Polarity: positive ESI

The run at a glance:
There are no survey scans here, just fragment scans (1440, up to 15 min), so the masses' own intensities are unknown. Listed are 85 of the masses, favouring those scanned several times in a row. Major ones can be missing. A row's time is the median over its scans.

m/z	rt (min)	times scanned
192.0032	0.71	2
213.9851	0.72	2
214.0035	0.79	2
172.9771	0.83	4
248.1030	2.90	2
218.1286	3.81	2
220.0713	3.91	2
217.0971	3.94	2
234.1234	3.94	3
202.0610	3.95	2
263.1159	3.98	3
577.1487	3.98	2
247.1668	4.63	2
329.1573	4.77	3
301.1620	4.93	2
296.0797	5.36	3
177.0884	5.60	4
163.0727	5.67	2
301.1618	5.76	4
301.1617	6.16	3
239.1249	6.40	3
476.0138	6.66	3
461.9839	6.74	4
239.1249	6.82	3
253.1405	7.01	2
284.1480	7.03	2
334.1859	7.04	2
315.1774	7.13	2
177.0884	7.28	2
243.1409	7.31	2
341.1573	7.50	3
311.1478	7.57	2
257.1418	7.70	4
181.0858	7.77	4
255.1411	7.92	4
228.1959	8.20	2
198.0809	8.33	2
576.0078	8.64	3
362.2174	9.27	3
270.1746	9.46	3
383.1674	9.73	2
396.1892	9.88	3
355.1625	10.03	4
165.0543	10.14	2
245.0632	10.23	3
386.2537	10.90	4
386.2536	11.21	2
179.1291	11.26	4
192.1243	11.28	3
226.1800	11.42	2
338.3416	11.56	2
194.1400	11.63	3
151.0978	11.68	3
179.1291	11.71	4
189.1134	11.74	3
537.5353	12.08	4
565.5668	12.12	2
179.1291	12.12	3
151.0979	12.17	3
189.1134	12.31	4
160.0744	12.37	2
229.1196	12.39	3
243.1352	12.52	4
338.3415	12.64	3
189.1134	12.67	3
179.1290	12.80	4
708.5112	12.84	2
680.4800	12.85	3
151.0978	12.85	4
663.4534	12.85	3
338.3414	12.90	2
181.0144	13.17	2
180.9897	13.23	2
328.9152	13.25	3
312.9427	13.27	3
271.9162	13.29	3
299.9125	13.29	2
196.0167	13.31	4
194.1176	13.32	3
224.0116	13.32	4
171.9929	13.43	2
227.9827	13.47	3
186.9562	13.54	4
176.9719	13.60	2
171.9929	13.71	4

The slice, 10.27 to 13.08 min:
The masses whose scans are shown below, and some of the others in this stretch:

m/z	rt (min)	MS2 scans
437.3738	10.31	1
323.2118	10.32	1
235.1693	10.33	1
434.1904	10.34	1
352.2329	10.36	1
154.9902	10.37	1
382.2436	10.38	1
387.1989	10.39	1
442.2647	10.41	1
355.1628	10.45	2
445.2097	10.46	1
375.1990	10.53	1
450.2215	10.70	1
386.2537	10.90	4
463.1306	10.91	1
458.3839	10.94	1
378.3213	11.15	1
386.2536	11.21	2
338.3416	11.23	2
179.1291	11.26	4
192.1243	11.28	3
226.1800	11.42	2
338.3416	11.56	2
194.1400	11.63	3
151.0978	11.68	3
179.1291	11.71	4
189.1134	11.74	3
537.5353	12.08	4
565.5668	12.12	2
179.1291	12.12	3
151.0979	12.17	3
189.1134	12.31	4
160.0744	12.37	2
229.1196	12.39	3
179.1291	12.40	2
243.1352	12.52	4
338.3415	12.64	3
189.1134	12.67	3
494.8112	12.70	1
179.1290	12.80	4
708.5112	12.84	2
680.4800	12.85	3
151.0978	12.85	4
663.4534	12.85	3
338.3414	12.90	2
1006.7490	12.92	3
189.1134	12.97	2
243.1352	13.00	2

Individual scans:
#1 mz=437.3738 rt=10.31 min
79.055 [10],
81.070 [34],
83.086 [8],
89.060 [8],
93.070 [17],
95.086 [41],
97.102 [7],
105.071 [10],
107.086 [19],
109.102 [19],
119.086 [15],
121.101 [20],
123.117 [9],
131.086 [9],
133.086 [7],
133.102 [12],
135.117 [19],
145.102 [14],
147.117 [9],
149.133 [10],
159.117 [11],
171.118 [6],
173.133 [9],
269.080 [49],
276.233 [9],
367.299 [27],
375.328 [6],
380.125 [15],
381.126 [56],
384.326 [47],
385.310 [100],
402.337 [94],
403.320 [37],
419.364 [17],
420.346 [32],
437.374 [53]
Precursor loses H2O to 419.364. By mass alone: 173.133 C13H17+, 171.118 C13H15+, 159.117 C12H15+, 149.133 C11H17+, 147.117 C11H15+, 145.102 C11H13+, 135.117 C10H15+, 133.102 C10H13+, 133.086 C6H13O3+, 131.086 C10H11+, 123.117 C9H15+, 121.101 C9H13+, 119.086 C9H11+, 109.102 C8H13+, 107.086 C8H11+, 105.071 C8H9+, 97.102 C7H13+, 95.086 C7H11+, 93.070 C7H9+, 89.060 C4H9O2+, 81.070 C6H9+. Formula: undetermined. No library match.

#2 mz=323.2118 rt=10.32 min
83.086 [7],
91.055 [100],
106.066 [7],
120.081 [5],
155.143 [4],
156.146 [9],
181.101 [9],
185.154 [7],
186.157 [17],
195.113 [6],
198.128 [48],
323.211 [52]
C21H27N2O+; most likely C21H26N2O as [M+H]+. No structure assigned. (p = 0.96). Likely class: Benzene and substituted derivatives.
Chance of each structure for C21H26N2O [M+H]+:
  0.33 3-Cyclohexyl-1,1-dibenzylurea, O=C(NC1CCCCC1)N(Cc1ccccc1)Cc1ccccc1
  0.67 none of these
Peak formulas, by exact mass:
  83.086 C6H11+
  91.055 C7H7+
  106.066 C7H8N+
  120.081 C8H10N+
  155.143 C10H19O+
  181.101 C14H13+
  198.128 C14H16N+
  323.211 C21H27N2O+ (precursor)

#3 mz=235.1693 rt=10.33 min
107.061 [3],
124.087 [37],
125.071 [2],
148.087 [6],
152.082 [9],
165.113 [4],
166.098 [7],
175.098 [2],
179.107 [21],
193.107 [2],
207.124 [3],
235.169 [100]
C15H23O2+; most likely C15H22O2 as [M+H]+. No structure assigned.

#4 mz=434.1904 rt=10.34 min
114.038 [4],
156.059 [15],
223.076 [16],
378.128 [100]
Tentative formulas, best first: C25H28N3O2S+ 0.09. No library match.

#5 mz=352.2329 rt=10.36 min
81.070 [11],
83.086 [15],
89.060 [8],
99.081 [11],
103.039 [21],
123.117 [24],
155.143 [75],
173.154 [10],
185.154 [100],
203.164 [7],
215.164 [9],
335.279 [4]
C16H34NO7+; most likely C16H30O7 as [M+NH4]+. No structure assigned. (p = 0.99). Likely class: Carboxylic acids and derivatives.
Peak formulas, by exact mass:
  81.070 C6H9+
  83.086 C6H11+
  89.060 C4H9O2+
  99.081 C6H11O+
  103.039 C4H7O3+
  123.117 C9H15+
  155.143 C10H19O+
  173.154 C10H21O2+
  185.154 C11H21O2+
  203.164 C11H23O3+
  215.164 C12H23O3+

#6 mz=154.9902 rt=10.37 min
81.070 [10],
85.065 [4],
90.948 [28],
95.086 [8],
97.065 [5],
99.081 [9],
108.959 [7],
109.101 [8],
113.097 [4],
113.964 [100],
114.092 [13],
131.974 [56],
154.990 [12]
Probably not a sample metabolite as such: iron adduct ion, FeC4H7N2O+. (p = 0.92)

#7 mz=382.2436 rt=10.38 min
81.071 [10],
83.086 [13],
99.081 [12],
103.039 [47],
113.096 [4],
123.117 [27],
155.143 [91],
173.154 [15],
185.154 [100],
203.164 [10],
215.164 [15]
C17H36NO8+; most likely C17H32O8 as [M+NH4]+. No structure assigned. (p = 0.96).
Peak formulas, by exact mass:
  81.071 C6H9+
  83.086 C6H11+
  99.081 C6H11O+
  103.039 C4H7O3+
  113.096 C7H13O+
  123.117 C9H15+
  155.143 C10H19O+
  173.154 C10H21O2+
  185.154 C11H21O2+
  203.164 C11H23O3+
  215.164 C12H23O3+

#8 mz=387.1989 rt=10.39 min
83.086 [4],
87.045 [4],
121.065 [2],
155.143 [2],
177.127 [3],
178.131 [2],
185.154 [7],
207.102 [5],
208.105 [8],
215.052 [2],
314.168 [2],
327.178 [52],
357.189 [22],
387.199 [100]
Elutes with scan 7, and together they fit one molecule, C17H32O8, as [M+NH4]+ there and [M+Na]+ here. The ion is then C17H32NaO8+.

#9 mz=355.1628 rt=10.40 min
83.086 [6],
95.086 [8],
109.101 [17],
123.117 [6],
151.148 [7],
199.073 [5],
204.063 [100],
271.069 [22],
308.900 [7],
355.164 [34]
Likely Isoxaben, CCC(C)(CC)c1cc(NC(=O)c2c(OC)cccc2OC)on1 (C18H24N2O4, [M+Na]+). (p = 0.72). Likely class: Benzene and substituted derivatives.
Chance of each structure for C18H24N2O4 [M+Na]+:
  0.72 Isoxaben, CCC(C)(CC)c1cc(NC(=O)c2c(OC)cccc2OC)on1
  0.03 10-(2-cyanoprop-2-enoyloxy)decyl 2-cyanoprop-2-enoate, C=C(C#N)C(=O)OCCCCCCCCCCOC(=O)C(=C)C#N
  0.25 none of these
Peak formulas, by exact mass:
  83.086 C6H11+
  95.086 C7H11+
  109.101 C8H13+
  123.117 C9H15+
  151.148 C11H19+
  204.063 C9H11NNaO3+
  271.069 C12H12N2NaO4+
  355.164 C18H24N2NaO4+ (precursor)

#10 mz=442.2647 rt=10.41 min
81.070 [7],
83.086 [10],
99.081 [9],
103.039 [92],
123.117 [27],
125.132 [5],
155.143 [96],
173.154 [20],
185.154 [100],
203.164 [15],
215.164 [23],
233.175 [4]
C19H40NO10+; most likely C19H36O10 as [M+NH4]+. No structure assigned. (p = 0.86).
Peak formulas, by exact mass:
  81.070 C6H9+
  83.086 C6H11+
  99.081 C6H11O+
  103.039 C4H7O3+
  123.117 C9H15+
  125.132 C9H17+
  155.143 C10H19O+
  173.154 C10H21O2+
  185.154 C11H21O2+
  203.164 C11H23O3+
  215.164 C12H23O3+
  233.175 C12H25O4+

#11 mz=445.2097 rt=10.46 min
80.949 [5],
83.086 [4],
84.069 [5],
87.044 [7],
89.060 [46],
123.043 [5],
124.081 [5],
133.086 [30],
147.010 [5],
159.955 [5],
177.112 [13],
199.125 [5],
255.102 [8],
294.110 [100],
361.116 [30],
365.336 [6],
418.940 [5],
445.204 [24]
By mass alone: 133.086 C6H13O3+, 89.060 C4H9O2+, 87.044 C4H7O2+. Commonly read as 133.086 (polyethylene glycol unit), 89.060 (polyethylene glycol unit), though other structures fit. Tentative formulas, best first: C20H34N2O7P+ 0.10. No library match.

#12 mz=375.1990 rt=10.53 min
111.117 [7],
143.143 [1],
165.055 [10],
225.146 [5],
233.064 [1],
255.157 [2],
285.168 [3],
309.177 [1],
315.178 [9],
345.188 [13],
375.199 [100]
C16H32NaO8+; most likely C16H32O8 as [M+Na]+. No structure assigned. (p = 0.86).
Peak formulas, by exact mass:
  111.117 C8H15+
  143.143 C9H19O+
  165.055 C9H9O3+
  225.146 C11H22NaO3+
  233.064 C7H14NaO7+
  255.157 C12H24NaO4+
  285.168 C13H26NaO5+
  375.199 C16H32NaO8+ (precursor)

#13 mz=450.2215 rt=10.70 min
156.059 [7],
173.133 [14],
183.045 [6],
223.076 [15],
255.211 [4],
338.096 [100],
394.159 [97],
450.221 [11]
By mass alone: 173.133 C13H17+. Tentative formulas, best first: C26H32N3O2S+ 0.23. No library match.

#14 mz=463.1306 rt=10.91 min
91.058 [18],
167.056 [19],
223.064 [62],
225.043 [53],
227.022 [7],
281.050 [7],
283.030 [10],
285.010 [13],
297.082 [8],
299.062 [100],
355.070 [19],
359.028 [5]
Likely siloxane background ion. (p = 0.97)

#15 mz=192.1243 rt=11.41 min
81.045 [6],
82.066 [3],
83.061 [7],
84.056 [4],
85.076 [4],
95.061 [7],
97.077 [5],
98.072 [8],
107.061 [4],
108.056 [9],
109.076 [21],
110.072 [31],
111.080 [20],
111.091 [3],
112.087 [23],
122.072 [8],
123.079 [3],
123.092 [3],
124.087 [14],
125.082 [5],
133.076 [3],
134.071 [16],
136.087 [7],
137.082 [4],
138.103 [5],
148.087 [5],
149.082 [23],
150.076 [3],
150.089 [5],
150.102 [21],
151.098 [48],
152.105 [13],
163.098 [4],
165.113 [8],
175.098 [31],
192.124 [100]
Composition C9H14N5+; not identified further. (p = 1.00).
Peak formulas, by exact mass:
  81.045 C4H5N2+
  82.066 C5H8N+
  83.061 C4H7N2+
  84.056 C3H6N3+
  85.076 C4H9N2+
  95.061 C5H7N2+
  97.077 C5H9N2+
  98.072 C4H8N3+
  107.061 C6H7N2+
  108.056 C5H6N3+
  109.076 C6H9N2+
  110.072 C5H8N3+
  111.091 C6H11N2+
  112.087 C5H10N3+
  122.072 C6H8N3+
  123.092 C7H11N2+
  124.087 C6H10N3+
  125.082 C5H9N4+
  133.076 C8H9N2+
  134.071 C7H8N3+
  136.087 C7H10N3+
  137.082 C6H9N4+
  138.103 C7H12N3+
  148.087 C8H10N3+
  149.082 C7H9N4+
  150.102 C8H12N3+
  151.098 C7H11N4+
  152.105 C7H12N4+•
  163.098 C8H11N4+
  165.113 C8H13N4+
  175.098 C9H11N4+
  192.124 C9H14N5+ (precursor)

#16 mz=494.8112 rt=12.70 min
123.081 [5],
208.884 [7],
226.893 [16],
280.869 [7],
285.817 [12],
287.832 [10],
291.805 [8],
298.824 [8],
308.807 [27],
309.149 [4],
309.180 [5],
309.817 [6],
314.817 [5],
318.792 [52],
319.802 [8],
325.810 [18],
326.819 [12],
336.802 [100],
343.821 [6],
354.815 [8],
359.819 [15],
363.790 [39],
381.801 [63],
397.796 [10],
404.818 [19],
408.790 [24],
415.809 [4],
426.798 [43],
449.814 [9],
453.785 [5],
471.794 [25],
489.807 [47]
Likely inorganic or metal-containing ion. (p = 0.80)

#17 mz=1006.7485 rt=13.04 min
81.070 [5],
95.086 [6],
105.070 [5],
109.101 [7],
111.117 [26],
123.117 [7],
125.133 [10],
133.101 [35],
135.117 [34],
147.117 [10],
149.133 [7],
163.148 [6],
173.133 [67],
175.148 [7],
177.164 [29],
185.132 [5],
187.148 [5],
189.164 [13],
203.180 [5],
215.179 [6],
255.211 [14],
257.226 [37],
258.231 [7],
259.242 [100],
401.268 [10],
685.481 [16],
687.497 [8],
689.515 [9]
By mass alone: 149.133 C11H17+, 135.117 C10H15+, 133.101 C10H13+, 125.133 C9H17+, 123.117 C9H15+, 111.117 C8H15+, 109.101 C8H13+, 105.070 C8H9+, 95.086 C7H11+, 81.070 C6H9+. Formula: undetermined. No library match.

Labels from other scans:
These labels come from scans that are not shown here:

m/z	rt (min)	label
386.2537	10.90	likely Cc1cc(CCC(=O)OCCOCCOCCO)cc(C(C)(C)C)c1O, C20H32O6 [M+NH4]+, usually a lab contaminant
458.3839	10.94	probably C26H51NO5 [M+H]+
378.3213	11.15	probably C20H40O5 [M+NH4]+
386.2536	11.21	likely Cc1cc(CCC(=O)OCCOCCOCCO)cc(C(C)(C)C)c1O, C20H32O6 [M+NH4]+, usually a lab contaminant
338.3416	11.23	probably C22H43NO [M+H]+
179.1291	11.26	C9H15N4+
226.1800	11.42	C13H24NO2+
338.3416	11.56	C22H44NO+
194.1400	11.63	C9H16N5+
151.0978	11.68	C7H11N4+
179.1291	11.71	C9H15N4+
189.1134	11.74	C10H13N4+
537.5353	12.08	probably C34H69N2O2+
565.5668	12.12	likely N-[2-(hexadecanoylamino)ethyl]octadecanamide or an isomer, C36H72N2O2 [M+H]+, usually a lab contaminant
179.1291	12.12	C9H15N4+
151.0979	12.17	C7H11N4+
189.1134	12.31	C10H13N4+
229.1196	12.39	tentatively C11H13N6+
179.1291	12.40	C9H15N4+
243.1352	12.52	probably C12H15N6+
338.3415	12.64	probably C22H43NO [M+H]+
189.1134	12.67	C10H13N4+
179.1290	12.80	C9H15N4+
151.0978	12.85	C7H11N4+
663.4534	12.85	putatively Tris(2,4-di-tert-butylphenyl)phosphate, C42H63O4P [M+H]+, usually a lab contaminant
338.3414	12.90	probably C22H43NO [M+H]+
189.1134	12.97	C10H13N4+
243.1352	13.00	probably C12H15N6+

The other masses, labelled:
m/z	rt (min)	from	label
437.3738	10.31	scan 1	unassigned
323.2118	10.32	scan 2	probably C21H26N2O [M+H]+
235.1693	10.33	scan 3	probably C15H22O2 [M+H]+
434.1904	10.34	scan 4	unassigned
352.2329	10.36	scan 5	probably C16H30O7 [M+NH4]+
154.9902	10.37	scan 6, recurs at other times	probably an iron adduct ion (perhaps background, or a peak's tail)
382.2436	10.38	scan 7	probably C17H32O8 [M+NH4]+
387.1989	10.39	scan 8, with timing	probably [M+Na]+ of the molecule that gives 382.2436 (C17H32O8)
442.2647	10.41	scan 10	probably C19H36O10 [M+NH4]+
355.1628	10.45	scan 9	likely Isoxaben, C18H24N2O4 [M+Na]+
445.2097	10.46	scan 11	unassigned
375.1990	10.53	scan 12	probably C16H32O8 [M+Na]+
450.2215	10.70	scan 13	unassigned
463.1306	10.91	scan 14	probably a siloxane background ion
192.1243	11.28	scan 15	C9H14N5+
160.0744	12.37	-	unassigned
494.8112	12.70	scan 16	probably an inorganic or metal-containing ion
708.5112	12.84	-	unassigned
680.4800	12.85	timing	probably [M+NH4]+ of the molecule that gives 663.4534 (putatively Tris(2,4-di-tert-butylphenyl)phosphate), usually a lab contaminant
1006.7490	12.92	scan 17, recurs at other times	unassigned (perhaps background, or a peak's tail)

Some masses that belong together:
- At 10.38 min, 2 masses probably come from one molecule, C17H32O8: 382.2436 [M+NH4]+ and 387.1989 [M+Na]+.
- At 12.85 min, 2 masses probably come from one molecule, putatively Tris(2,4-di-tert-butylphenyl)phosphate (C42H63O4P), usually a lab contaminant: 663.4534 [M+H]+ and 680.4800 [M+NH4]+.